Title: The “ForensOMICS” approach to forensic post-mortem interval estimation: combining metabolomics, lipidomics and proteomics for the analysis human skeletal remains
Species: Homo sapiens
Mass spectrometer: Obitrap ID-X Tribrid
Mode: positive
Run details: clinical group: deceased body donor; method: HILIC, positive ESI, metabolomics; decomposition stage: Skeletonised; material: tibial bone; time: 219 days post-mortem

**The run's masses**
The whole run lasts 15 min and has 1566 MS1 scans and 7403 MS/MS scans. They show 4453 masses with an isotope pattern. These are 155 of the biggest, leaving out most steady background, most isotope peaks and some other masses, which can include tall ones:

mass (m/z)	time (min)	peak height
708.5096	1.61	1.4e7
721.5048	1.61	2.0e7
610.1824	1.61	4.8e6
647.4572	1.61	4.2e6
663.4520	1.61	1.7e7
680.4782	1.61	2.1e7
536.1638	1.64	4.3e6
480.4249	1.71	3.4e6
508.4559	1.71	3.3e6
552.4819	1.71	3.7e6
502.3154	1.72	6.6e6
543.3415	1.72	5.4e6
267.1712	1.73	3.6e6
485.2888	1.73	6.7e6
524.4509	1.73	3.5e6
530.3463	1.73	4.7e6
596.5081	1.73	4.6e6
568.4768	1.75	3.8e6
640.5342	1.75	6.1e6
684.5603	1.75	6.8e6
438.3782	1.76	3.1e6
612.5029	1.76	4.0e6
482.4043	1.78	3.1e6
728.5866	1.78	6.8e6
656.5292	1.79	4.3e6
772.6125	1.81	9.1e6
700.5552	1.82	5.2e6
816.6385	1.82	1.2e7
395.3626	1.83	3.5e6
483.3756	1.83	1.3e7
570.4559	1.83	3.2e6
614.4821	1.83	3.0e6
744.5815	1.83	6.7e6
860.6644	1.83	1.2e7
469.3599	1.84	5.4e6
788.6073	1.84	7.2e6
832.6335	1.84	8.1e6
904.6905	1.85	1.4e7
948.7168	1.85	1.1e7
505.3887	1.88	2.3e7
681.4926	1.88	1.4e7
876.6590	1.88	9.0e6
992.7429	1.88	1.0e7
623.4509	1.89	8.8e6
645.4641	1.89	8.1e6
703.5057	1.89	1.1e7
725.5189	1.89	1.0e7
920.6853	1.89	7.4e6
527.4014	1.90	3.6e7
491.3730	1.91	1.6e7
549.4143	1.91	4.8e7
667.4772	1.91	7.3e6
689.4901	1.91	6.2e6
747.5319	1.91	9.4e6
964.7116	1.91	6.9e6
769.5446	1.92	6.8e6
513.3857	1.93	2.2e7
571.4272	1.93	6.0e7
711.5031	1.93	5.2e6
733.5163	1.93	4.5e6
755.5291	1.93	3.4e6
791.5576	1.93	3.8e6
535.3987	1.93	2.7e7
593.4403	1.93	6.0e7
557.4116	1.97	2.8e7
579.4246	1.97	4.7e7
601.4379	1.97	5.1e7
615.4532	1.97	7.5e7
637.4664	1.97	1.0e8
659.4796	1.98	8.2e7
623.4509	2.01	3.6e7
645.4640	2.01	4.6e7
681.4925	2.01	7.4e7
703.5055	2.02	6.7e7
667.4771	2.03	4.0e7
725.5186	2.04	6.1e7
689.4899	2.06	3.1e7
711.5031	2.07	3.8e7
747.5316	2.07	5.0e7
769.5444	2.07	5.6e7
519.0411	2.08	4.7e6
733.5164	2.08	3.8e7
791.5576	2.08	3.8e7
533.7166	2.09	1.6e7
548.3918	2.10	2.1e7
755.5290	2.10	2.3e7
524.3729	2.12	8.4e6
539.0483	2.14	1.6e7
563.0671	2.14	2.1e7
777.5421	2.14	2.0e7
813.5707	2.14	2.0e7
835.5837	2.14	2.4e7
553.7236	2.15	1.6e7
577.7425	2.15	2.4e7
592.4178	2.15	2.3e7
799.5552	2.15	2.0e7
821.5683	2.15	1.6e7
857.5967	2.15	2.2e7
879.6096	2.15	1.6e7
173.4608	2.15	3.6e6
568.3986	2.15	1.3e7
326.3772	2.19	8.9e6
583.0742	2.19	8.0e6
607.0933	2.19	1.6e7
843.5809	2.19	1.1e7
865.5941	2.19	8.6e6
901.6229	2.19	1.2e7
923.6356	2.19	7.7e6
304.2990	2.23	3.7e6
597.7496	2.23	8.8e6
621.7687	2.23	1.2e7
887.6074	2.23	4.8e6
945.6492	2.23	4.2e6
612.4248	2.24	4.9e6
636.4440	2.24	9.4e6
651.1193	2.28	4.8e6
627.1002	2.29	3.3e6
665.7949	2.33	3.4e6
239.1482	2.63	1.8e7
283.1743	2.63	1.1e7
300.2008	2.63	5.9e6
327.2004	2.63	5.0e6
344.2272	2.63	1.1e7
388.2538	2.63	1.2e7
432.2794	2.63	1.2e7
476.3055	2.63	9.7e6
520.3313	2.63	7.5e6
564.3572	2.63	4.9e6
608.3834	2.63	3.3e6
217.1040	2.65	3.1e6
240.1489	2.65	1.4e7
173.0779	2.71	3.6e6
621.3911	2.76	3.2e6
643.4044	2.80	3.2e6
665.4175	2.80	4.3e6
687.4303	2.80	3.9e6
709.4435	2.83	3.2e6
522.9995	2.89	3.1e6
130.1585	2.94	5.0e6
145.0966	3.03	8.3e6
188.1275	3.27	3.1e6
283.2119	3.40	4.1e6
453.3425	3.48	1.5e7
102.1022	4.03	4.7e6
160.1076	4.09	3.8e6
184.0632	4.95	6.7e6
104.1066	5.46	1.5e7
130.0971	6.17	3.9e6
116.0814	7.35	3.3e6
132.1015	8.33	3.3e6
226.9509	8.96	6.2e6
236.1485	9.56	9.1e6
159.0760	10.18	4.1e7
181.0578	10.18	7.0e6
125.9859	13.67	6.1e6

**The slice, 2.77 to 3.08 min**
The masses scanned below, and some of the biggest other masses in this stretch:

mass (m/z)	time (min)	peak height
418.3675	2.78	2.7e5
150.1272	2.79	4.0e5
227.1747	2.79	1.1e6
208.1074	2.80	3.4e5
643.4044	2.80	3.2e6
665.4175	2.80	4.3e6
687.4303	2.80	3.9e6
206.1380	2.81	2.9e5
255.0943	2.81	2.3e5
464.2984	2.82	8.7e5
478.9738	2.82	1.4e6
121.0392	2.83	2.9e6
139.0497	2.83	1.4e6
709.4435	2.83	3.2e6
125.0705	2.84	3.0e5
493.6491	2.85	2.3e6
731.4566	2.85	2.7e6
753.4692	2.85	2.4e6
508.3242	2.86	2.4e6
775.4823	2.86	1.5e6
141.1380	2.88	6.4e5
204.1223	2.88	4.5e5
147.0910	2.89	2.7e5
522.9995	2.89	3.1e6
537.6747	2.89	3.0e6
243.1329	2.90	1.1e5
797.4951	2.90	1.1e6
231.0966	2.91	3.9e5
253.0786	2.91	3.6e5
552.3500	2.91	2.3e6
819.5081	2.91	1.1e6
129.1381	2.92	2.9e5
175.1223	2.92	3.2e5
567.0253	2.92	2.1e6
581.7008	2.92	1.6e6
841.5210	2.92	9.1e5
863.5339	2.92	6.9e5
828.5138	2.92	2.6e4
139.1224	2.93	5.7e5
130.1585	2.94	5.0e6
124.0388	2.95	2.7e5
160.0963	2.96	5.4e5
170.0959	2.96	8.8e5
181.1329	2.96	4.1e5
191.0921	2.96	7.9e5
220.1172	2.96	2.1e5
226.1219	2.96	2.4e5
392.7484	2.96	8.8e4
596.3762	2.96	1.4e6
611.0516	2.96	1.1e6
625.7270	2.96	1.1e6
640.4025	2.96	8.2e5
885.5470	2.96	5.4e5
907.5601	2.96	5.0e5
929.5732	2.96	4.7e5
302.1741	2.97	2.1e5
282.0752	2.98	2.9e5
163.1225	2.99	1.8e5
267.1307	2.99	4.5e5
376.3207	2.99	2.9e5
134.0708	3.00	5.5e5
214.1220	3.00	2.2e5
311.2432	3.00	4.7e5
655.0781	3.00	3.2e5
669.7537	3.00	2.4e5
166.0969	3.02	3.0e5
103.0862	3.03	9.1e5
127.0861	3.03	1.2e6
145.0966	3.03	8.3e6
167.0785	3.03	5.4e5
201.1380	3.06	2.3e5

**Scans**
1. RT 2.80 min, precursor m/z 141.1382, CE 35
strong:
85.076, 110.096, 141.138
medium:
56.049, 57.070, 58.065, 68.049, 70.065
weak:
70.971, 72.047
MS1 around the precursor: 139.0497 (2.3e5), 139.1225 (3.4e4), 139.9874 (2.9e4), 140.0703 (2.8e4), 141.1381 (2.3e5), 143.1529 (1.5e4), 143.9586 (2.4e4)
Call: Likely formula C8H16N2 ([M+H]+, ion C8H17N2+).
Fragment ions:
  56.049 C3H6N+ (C5H11N lost)
  57.070 C4H9+ (C4H8N2 lost)
  58.065 C3H8N+ (C5H9N lost)
  68.049 C4H6N+ (C4H11N lost)
  70.065 C4H8N+ (C4H9N lost)
  85.076 C4H9N2+ (C4H8 lost)
  110.096 C7H12N+ (CH5N lost)
  141.138 C8H17N2+ (precursor)

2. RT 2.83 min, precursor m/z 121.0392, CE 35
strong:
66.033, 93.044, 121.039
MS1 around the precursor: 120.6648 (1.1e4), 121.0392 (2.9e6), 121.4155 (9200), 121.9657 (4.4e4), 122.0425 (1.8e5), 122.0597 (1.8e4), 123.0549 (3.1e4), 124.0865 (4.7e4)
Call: Ion formula C6H5N2O+; adduct and structure open.
Fragment ions:
  66.033 C4H4N+ (C2HNO lost)
  93.044 C5H5N2+ (CO lost)
  121.039 C6H5N2O+ (precursor)

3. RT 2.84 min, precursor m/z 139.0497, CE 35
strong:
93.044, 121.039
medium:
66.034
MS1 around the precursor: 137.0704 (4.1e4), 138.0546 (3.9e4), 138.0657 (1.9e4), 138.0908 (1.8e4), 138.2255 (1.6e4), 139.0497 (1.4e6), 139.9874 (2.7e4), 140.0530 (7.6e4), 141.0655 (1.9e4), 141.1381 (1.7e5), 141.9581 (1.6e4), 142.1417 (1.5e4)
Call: Likely formula C6H6N2O2 ([M+H]+, ion C6H7N2O2+).
Fragment ions:
  66.034 C4H4N+ (C2H3NO2 lost)
  93.044 C5H5N2+ (CH2O2 lost)
  121.039 C6H5N2O+ (H2O lost)
Structure candidates for C6H6N2O2 [M+H]+, most likely first:
  Urocanic acid, O=C(O)C=Cc1cnc[nH]1 0.47
  2-aminonicotinic acid, Nc1ncccc1C(=O)O 0.09
  none of these 0.44

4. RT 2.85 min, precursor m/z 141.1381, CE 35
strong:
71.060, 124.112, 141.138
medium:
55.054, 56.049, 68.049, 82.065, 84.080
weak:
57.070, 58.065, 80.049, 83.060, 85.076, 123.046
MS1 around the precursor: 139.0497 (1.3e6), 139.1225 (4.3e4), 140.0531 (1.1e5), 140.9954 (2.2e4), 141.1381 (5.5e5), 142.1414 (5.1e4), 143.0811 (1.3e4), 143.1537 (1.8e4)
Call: Likely formula C8H16N2 ([M+H]+, ion C8H17N2+).
Fragment ions:
  55.054 C4H7+ (C4H10N2 lost)
  56.049 C3H6N+ (C5H11N lost)
  57.070 C4H9+ (C4H8N2 lost)
  58.065 C3H8N+ (C5H9N lost)
  68.049 C4H6N+ (C4H11N lost)
  71.060 C3H7N2+ (C5H10 lost)
  82.065 C5H8N+ (C3H9N lost)
  83.060 C4H7N2+ (C4H10 lost)
  84.080 C5H10N+ (C3H7N lost)
  85.076 C4H9N2+ (C4H8 lost)
  124.112 C8H14N+ (NH3 lost)
  141.138 C8H17N2+ (precursor)

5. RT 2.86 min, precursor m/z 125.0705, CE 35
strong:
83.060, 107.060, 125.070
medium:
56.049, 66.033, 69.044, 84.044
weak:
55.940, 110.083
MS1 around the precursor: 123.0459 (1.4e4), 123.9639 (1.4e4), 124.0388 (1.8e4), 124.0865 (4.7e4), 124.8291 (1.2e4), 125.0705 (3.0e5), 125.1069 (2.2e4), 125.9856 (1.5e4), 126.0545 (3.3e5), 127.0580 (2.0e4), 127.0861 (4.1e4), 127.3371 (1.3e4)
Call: Ion formula C6H9N2O+; adduct and structure open.
Fragment ions:
  56.049 C3H6N+ (C3H3NO lost)
  66.033 C4H4N+ (C2H5NO lost)
  69.044 C3H5N2+ (C3H4O lost)
  83.060 C4H7N2+ (C2H2O lost)
  84.044 C4H6NO+ (C2H3N lost)
  107.060 C6H7N2+ (H2O lost)
  125.070 C6H9N2O+ (precursor)

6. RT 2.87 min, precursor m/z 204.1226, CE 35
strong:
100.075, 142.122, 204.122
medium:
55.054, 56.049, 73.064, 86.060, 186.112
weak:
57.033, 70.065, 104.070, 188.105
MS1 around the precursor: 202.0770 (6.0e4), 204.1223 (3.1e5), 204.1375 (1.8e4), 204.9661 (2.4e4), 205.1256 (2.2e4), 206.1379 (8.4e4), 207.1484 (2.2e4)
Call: Ion formula C9H18NO4+; adduct and structure open.
Fragment ions:
  55.054 C4H7+ (C5H11NO4 lost)
  56.049 C3H6N+ (C6H12O4 lost)
  57.033 C3H5O+ (C6H13NO3 lost)
  73.064 C4H9O+ (C5H9NO3 lost)
  86.060 C4H8NO+ (C5H10O3 lost)
  100.075 C5H10NO+ (C4H8O3 lost)
  142.122 C8H16NO+ (CH2O3 lost)
  186.112 C9H16NO3+ (H2O lost)
  204.122 C9H18NO4+ (precursor)

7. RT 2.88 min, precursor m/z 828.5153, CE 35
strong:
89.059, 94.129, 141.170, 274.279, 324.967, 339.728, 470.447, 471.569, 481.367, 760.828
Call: Best ion formula, uncertain: C36H78NO19+. This scan alone may not settle the call.

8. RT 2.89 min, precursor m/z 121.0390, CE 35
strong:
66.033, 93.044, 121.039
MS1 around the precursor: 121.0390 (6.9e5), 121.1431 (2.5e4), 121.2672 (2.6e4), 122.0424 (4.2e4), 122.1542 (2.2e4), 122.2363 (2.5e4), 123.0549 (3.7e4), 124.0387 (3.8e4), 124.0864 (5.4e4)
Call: Elutes with scan 3, and together they fit one molecule, C6H6N2O2, as [M+H]+ there and [M+H-H2O]+ here. That would make the ion C6H5N2O+.
Fragment ions:
  66.033 C4H4N+ (C2HNO lost)
  93.044 C5H5N2+ (CO lost)
  121.039 C6H5N2O+ (precursor)

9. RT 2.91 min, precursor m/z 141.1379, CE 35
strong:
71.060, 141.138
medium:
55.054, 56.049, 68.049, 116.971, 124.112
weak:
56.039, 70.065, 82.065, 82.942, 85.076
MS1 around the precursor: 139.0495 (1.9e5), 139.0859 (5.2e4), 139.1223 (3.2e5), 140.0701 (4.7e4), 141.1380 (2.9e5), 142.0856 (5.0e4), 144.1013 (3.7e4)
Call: Likely formula C8H16N2 ([M+H]+, ion C8H17N2+).
Fragment ions:
  55.054 C4H7+ (C4H10N2 lost)
  56.049 C3H6N+ (C5H11N lost)
  68.049 C4H6N+ (C4H11N lost)
  70.065 C4H8N+ (C4H9N lost)
  71.060 C3H7N2+ (C5H10 lost)
  82.065 C5H8N+ (C3H9N lost)
  85.076 C4H9N2+ (C4H8 lost)
  124.112 C8H14N+ (NH3 lost)
  141.138 C8H17N2+ (precursor)

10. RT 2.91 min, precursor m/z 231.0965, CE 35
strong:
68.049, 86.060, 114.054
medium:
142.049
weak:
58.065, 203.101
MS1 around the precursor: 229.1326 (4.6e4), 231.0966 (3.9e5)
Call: Likely formula C9H14N2O5 ([M+H]+, ion C9H15N2O5+).
Fragment ions:
  68.049 C4H6N+ (C5H9NO5 lost)
  86.060 C4H8NO+ (C5H7NO4 lost)
  114.054 C5H8NO2+ (C4H7NO3 lost)
  142.049 C6H8NO3+ (C3H7NO2 lost)
  203.101 C8H15N2O4+ (CO lost)
Structure candidates for C9H14N2O5 [M+H]+, most likely first:
  COC(=O)CNC(=O)C1CC(O)CN1C=O (in silico) 0.15
  CC(NC(=O)C1CC(O)CN1C=O)C(=O)O (in silico) 0.03
  none of these 0.82

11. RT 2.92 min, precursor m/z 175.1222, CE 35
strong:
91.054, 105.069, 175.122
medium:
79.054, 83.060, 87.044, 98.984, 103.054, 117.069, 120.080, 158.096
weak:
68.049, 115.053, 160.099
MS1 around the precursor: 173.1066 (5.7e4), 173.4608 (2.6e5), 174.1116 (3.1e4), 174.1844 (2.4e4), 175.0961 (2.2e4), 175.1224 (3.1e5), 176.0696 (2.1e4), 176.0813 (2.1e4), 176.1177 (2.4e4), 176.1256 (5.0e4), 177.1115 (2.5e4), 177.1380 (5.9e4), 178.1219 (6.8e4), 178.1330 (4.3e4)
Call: Likely formula C11H14N2 ([M+H]+, ion C11H15N2+).
Fragment ions:
  79.054 C6H7+ (C5H8N2 lost)
  83.060 C4H7N2+ (C7H8 lost)
  91.054 C7H7+ (C4H8N2 lost)
  103.054 C8H7+ (C3H8N2 lost)
  105.069 C8H9+ (C3H6N2 lost)
  115.053 C9H7+ (C2H8N2 lost)
  117.069 C9H9+ (C2H6N2 lost)
  120.080 C8H10N+ (C3H5N lost)
  158.096 C11H12N+ (NH3 lost)
  175.122 C11H15N2+ (precursor)

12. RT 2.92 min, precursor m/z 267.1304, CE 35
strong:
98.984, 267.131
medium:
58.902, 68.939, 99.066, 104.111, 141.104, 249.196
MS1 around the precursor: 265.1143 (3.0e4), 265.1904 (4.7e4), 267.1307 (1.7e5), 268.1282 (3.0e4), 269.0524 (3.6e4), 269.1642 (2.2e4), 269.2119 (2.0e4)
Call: Best ion formula, uncertain: C11H20N2NaO4+. This scan alone may not settle the call.

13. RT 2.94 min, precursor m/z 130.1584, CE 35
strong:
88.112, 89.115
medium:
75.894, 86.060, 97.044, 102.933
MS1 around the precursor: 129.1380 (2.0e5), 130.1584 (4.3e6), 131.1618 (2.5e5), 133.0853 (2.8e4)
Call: Ion formula C8H20N+; adduct and structure open. Much of the strong signal is not assigned to this ion.

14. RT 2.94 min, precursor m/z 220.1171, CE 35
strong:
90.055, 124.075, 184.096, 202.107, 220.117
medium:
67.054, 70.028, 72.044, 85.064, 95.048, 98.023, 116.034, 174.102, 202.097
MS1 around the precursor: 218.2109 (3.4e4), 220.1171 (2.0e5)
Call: Tentative: pantothenic acid (C9H17NO5, [M+H]+), CC(C)(CO)C(O)C(=O)NCCC(=O)O, or a close isomer.
Fragment ions:
  72.044 C3H6NO+ (C6H12O4 lost)
  85.064 C5H9O+ (C4H9NO4 lost)
  90.055 C3H8NO2+ (C6H10O3 lost)
  95.048 C6H7O+
  98.023 C4H4NO2+
  116.034 C4H6NO3+ (C5H12O2 lost)
  124.075 C7H10NO+
  184.096 C9H14NO3+ (2 H2O lost)
  202.107 C9H16NO4+ (H2O lost)
  220.117 C9H18NO5+ (precursor)

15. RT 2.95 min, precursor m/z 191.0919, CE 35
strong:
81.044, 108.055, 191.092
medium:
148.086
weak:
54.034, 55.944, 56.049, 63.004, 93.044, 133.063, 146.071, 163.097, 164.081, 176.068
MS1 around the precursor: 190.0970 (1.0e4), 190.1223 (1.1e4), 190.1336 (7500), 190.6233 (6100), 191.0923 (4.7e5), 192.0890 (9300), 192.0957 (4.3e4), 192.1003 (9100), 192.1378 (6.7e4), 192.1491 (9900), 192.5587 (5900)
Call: Likely formula C9H10N4O ([M+H]+, ion C9H11N4O+).
Fragment ions:
  56.049 C3H6N+ (C6H5N3O lost)
  81.044 C4H5N2+ (C5H6N2O lost)
  93.044 C5H5N2+ (C4H6N2O lost)
  108.055 C5H6N3+ (C4H5NO lost)
  148.086 C8H10N3+ (HNCO lost)
  163.097 C8H11N4+ (CO lost)
  164.081 C8H10N3O+ (HCN lost)
  191.092 C9H11N4O+ (precursor)

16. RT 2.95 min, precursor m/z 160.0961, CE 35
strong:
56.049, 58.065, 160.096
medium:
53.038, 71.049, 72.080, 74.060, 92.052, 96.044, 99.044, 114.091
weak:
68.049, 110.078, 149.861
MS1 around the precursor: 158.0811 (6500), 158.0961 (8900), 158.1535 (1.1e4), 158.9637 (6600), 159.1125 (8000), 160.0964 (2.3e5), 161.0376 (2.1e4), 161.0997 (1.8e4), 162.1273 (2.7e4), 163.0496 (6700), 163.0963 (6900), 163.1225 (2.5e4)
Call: Likely formula C7H13NO3 ([M+H]+, ion C7H14NO3+).
Fragment ions:
  53.038 C4H5+ (C3H9NO3 lost)
  56.049 C3H6N+ (C4H8O3 lost)
  58.065 C3H8N+ (C4H6O3 lost)
  68.049 C4H6N+ (C3H8O3 lost)
  71.049 C4H7O+ (C3H7NO2 lost)
  72.080 C4H10N+ (C3H4O3 lost)
  74.060 C3H8NO+ (C4H6O2 lost)
  96.044 C5H6NO+
  99.044 C5H7O2+ (C2H7NO lost)
  114.091 C6H12NO+ (CH2O2 lost)
  160.096 C7H14NO3+ (precursor)

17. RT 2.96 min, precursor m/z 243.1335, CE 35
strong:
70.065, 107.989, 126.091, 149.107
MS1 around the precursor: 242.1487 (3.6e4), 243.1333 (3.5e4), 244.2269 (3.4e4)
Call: Best ion formula, uncertain: C11H19N2O4+.
Fragment ions:
  70.065 C4H8N+ (C7H11NO4 lost)
  126.091 C7H12NO+ (C4H7NO3 lost)
  149.107 C9H13N2+ (C2H6O4 lost)

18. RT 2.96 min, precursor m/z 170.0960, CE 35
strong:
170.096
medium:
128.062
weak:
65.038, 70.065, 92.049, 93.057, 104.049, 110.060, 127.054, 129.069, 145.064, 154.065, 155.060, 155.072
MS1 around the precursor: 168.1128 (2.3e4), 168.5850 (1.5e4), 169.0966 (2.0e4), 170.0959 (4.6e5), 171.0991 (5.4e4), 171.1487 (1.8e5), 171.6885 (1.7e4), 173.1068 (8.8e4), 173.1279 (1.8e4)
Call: Likely formula C12H12N ([M]+, ion C12H12N+).
Fragment ions:
  65.038 C5H5+ (C7H7N lost)
  70.065 C4H8N+ (C8H4 lost)
  92.049 C6H6N+ (C6H6 lost)
  93.057 C6H7N+•
  104.049 C7H6N+ (C5H6 lost)
  127.054 C10H7+ (C2H5N lost)
  128.062 C10H8+•
  129.069 C10H9+ (C2H3N lost)
  154.065 C11H8N+ (CH4 lost)
  155.072 C11H9N+•
  170.096 C12H12N+ (precursor)
Structure candidates for C12H12N [M]+, most likely first:
  Cyperquat, C[n+]1ccc(-c2ccccc2)cc1 0.14
  1-methyl-2-phenylpyridin-1-ium, C[n+]1ccccc1-c1ccccc1 0.03
  none of these 0.83

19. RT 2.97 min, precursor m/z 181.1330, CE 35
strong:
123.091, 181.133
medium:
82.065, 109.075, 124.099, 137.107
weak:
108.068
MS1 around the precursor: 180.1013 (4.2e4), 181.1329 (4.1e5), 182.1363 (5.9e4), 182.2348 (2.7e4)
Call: Likely formula C10H16N2O ([M+H]+, ion C10H17N2O+).
Fragment ions:
  82.065 C5H8N+ (C5H9NO lost)
  109.075 C6H9N2+ (C4H8O lost)
  123.091 C7H11N2+ (C3H6O lost)
  137.107 C8H13N2+ (C2H4O lost)
  181.133 C10H17N2O+ (precursor)

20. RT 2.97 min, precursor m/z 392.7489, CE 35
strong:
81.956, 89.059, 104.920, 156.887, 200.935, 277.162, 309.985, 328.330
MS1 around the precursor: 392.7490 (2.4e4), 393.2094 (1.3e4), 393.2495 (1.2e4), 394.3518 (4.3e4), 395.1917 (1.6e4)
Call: Reads as inorganic or metal-containing ion. The spectrum may be mixed.

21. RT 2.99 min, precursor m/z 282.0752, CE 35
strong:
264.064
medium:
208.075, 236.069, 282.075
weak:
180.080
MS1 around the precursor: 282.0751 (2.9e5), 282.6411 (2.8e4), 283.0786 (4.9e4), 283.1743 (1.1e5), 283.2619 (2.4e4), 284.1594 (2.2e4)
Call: Likely formula C16H11NO4 ([M+H]+, ion C16H12NO4+).
Fragment ions:
  180.080 C13H10N+ (C3H2O4 lost)
  208.075 C14H10NO+ (C2H2O3 lost)
  236.069 C15H10NO2+ (CH2O2 lost)
  264.064 C16H10NO3+ (H2O lost)
  282.075 C16H12NO4+ (precursor)

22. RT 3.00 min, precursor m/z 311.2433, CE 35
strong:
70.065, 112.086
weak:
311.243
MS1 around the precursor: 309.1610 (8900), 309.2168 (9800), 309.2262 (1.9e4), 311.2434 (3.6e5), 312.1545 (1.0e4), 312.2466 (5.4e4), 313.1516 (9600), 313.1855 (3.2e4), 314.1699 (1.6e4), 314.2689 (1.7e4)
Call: Best ion formula, uncertain: C16H31N4O2+. Another ion of the same compound would help confirm this.
Fragment ions:
  70.065 C4H8N+
  112.086 C5H10N3+ (C11H21NO2 lost)
  311.243 C16H31N4O2+ (precursor)

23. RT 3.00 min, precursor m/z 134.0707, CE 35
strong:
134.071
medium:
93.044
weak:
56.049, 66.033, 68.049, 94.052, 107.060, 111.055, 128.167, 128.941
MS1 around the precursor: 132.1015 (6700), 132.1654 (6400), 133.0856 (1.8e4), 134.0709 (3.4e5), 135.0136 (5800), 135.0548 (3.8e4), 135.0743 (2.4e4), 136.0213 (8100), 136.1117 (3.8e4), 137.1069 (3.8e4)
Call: Ion formula C7H8N3+; adduct and structure open.
Fragment ions:
  56.049 C3H6N+ (C4H2N2 lost)
  66.033 C4H4N+ (C3H4N2 lost)
  68.049 C4H6N+ (C3H2N2 lost)
  93.044 C5H5N2+ (C2H3N lost)
  107.060 C6H7N2+ (HCN lost)
  134.071 C7H8N3+ (precursor)

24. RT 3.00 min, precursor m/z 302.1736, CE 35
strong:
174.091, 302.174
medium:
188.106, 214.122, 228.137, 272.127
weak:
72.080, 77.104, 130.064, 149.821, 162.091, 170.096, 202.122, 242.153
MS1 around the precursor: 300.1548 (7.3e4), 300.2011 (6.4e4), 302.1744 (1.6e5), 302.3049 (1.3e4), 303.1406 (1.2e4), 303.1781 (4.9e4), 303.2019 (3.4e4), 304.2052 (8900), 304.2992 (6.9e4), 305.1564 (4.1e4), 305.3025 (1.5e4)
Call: Ion formula C18H24NO3+; adduct and structure open.
Fragment ions:
  72.080 C4H10N+
  130.064 C9H8N+ (C9H16O3 lost)
  162.091 C10H12NO+ (C8H12O2 lost)
  170.096 C12H12N+ (C6H12O3 lost)
  174.091 C11H12NO+ (C7H12O2 lost)
  188.106 C12H14NO+ (C6H10O2 lost)
  202.122 C13H16NO+ (C5H8O2 lost)
  214.122 C14H16NO+ (C4H8O2 lost)
  228.137 C15H18NO+ (C3H6O2 lost)
  242.153 C16H20NO+ (C2H4O2 lost)
  272.127 C16H18NO3+ (C2H6 lost)
  302.174 C18H24NO3+ (precursor)

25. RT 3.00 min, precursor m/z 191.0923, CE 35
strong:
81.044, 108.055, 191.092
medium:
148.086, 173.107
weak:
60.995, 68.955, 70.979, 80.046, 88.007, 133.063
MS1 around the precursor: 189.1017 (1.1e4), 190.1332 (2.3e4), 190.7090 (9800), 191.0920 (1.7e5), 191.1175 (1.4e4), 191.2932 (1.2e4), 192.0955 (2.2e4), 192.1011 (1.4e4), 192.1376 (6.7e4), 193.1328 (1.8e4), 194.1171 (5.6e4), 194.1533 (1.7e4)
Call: Likely formula C9H10N4O ([M+H]+, ion C9H11N4O+).
Fragment ions:
  81.044 C4H5N2+ (C5H6N2O lost)
  108.055 C5H6N3+ (C4H5NO lost)
  148.086 C8H10N3+ (HNCO lost)
  191.092 C9H11N4O+ (precursor)

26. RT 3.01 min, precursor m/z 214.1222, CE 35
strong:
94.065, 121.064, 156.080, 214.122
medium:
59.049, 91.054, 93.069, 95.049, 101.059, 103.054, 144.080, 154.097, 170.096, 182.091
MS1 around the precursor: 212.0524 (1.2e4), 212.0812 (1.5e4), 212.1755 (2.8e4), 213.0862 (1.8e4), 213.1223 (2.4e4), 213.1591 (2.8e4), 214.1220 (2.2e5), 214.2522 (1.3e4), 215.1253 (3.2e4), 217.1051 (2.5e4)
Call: Ion formula C14H16NO+; adduct and structure open.
Fragment ions:
  59.049 C3H7O+ (C11H9N lost)
  91.054 C7H7+ (C7H9NO lost)
  93.069 C7H9+ (C7H7NO lost)
  94.065 C6H8N+ (C8H8O lost)
  95.049 C6H7O+ (C8H9N lost)
  103.054 C8H7+ (C6H9NO lost)
  121.064 C8H9O+ (C6H7N lost)
  144.080 C10H10N+ (C4H6O lost)
  156.080 C11H10N+ (C3H6O lost)
  170.096 C12H12N+ (C2H4O lost)
  214.122 C14H16NO+ (precursor)

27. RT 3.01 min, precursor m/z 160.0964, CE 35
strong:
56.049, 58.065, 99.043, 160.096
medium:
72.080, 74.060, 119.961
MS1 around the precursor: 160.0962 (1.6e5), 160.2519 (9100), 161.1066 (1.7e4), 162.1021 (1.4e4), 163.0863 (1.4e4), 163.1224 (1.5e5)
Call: Ion formula C7H14NO3+; adduct and structure open.
Fragment ions:
  56.049 C3H6N+ (C4H8O3 lost)
  58.065 C3H8N+ (C4H6O3 lost)
  72.080 C4H10N+ (C3H4O3 lost)
  74.060 C3H8NO+ (C4H6O2 lost)
  99.043 C5H7O2+ (C2H7NO lost)
  160.096 C7H14NO3+ (precursor)

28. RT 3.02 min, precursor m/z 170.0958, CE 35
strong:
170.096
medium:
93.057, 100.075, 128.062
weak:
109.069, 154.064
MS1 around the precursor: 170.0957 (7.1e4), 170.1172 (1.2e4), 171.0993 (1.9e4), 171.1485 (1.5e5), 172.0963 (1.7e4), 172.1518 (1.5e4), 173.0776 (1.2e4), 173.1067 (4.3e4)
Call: Ion formula C12H12N+; adduct and structure open.
Fragment ions:
  93.057 C6H7N+•
  128.062 C10H8+•
  154.064 C11H8N+ (CH4 lost)
  170.096 C12H12N+ (precursor)

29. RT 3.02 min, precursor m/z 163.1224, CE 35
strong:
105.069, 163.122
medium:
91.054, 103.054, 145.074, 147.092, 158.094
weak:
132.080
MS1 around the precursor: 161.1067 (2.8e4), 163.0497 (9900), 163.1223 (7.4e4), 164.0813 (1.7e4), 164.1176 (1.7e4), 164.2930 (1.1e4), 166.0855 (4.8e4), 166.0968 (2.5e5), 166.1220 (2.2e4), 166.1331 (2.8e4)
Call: Likely formula C10H14N2 ([M+H]+, ion C10H15N2+).
Fragment ions:
  91.054 C7H7+ (C3H8N2 lost)
  103.054 C8H7+ (C2H8N2 lost)
  105.069 C8H9+ (C2H6N2 lost)
  132.080 C9H10N+ (CH5N lost)
  163.122 C10H15N2+ (precursor)

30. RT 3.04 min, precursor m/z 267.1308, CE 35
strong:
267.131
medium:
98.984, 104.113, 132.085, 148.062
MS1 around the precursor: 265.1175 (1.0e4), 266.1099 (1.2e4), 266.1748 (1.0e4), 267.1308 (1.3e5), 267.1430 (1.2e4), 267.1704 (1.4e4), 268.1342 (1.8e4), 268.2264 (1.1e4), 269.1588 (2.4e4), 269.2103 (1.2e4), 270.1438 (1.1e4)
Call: Best ion formula, uncertain: C11H20N2NaO4+. This scan alone may not settle the call.
Fragment ions:
  148.062 C8H8N2O+•
  267.131 C11H20N2NaO4+ (precursor)

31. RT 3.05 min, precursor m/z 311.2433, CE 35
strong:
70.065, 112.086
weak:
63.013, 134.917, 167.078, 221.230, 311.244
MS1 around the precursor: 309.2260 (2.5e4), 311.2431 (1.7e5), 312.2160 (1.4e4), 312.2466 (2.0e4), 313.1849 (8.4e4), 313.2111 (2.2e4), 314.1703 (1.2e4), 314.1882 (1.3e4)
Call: Best ion formula, uncertain: C16H31N4O2+. Another ion of the same compound would help confirm this.
Fragment ions:
  70.065 C4H8N+
  112.086 C5H10N3+ (C11H21NO2 lost)
  311.244 C16H31N4O2+ (precursor)

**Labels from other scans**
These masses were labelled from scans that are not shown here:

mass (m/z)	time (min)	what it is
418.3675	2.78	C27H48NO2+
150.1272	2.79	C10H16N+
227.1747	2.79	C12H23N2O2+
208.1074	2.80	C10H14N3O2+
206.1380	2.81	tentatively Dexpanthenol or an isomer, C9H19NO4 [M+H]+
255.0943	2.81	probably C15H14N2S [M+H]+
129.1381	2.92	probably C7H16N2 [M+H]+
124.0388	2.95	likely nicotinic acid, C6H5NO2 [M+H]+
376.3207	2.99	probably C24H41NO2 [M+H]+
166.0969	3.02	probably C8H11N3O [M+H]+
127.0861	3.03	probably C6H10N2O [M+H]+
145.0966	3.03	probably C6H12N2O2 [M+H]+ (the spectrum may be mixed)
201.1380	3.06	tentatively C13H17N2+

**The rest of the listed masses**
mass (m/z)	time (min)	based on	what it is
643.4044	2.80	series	probably an ethoxylated polymer, one of a series with steps of C2H4O
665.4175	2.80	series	probably an ethoxylated polymer, one of a series with steps of C2H4O
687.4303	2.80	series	probably an ethoxylated polymer, one of a series with steps of C2H4O
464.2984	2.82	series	probably an ethoxylated polymer, one of a series with steps of C2H4O
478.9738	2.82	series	probably an ethoxylated polymer, one of a series with steps of C2H4O
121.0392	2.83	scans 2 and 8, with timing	probably [M+H-H2O]+ of the molecule that gives 139.0497 (C6H6N2O2)
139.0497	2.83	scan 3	probably C6H6N2O2 [M+H]+
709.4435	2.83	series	probably an ethoxylated polymer, one of a series with steps of C2H4O
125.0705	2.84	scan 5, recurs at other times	C6H9N2O+ (perhaps background, or a peak's tail)
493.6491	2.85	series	probably an ethoxylated polymer, one of a series with steps of C2H4O
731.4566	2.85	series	probably an ethoxylated polymer, one of a series with steps of C2H4O
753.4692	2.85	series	probably an ethoxylated polymer, one of a series with steps of C2H4O
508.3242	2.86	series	probably an ethoxylated polymer, one of a series with steps of C2H4O
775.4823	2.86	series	probably an ethoxylated polymer, one of a series with steps of C2H4O
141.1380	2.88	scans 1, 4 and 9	probably C8H16N2 [M+H]+
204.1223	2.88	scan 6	C9H18NO4+
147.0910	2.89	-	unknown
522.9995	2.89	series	probably an ethoxylated polymer, one of a series with steps of C2H4O
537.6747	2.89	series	probably an ethoxylated polymer, one of a series with steps of C2H4O
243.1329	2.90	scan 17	tentatively C11H19N2O4+
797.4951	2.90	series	probably an ethoxylated polymer, one of a series with steps of C2H4O
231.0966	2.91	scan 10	probably C9H14N2O5 [M+H]+
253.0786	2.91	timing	probably [M+Na]+ of the molecule that gives 231.0966 (C9H14N2O5)
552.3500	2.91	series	probably an ethoxylated polymer, one of a series with steps of C2H4O
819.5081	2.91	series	probably an ethoxylated polymer, one of a series with steps of C2H4O
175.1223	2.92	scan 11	probably C11H14N2 [M+H]+
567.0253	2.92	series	probably an ethoxylated polymer, one of a series with steps of C2H4O
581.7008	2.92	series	probably an ethoxylated polymer, one of a series with steps of C2H4O
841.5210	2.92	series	probably an ethoxylated polymer, one of a series with steps of C2H4O
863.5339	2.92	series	probably an ethoxylated polymer, one of a series with steps of C2H4O
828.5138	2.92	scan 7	tentatively C36H78NO19+
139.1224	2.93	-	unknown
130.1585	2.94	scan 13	probably C8H20N+ (the spectrum may be mixed)
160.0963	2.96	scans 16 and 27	probably C7H13NO3 [M+H]+
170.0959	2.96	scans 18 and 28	probably C12H12N [M]+
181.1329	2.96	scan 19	probably C10H16N2O [M+H]+
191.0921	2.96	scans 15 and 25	probably C9H10N4O [M+H]+
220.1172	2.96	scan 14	tentatively pantothenic acid or an isomer, C9H17NO5 [M+H]+
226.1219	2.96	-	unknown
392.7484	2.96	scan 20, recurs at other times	probably an inorganic or metal-containing ion (perhaps background, or a peak's tail)
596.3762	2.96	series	probably an ethoxylated polymer, one of a series with steps of C2H4O
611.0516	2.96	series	probably an ethoxylated polymer, one of a series with steps of C2H4O
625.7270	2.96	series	probably an ethoxylated polymer, one of a series with steps of C2H4O
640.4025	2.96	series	probably an ethoxylated polymer, one of a series with steps of C2H4O
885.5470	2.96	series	probably an ethoxylated polymer, one of a series with steps of C2H4O
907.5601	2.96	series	probably an ethoxylated polymer, one of a series with steps of C2H4O
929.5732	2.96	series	probably an ethoxylated polymer, one of a series with steps of C2H4O
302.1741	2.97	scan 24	C18H24NO3+
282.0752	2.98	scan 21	probably C16H11NO4 [M+H]+
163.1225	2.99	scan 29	probably C10H14N2 [M+H]+
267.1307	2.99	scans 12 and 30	tentatively C11H20N2NaO4+
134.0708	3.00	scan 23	C7H8N3+
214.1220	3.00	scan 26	C14H16NO+
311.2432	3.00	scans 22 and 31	tentatively C16H31N4O2+
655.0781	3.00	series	probably an ethoxylated polymer, one of a series with steps of C2H4O
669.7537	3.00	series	probably an ethoxylated polymer, one of a series with steps of C2H4O
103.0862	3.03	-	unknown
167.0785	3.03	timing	probably [M+Na]+ of the molecule that gives 145.0966 (C6H12N2O2)

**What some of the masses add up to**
- At 2.83 min, 2 masses probably come from one molecule, C6H6N2O2: 139.0497 [M+H]+ and 121.0392 [M+H-H2O]+.
- At 2.91 min, 2 masses probably come from one molecule, C9H14N2O5: 231.0966 [M+H]+ and 253.0786 [M+Na]+.
- At 3.03 min, 2 masses probably come from one molecule, C6H12N2O2: 145.0966 [M+H]+ and 167.0785 [M+Na]+.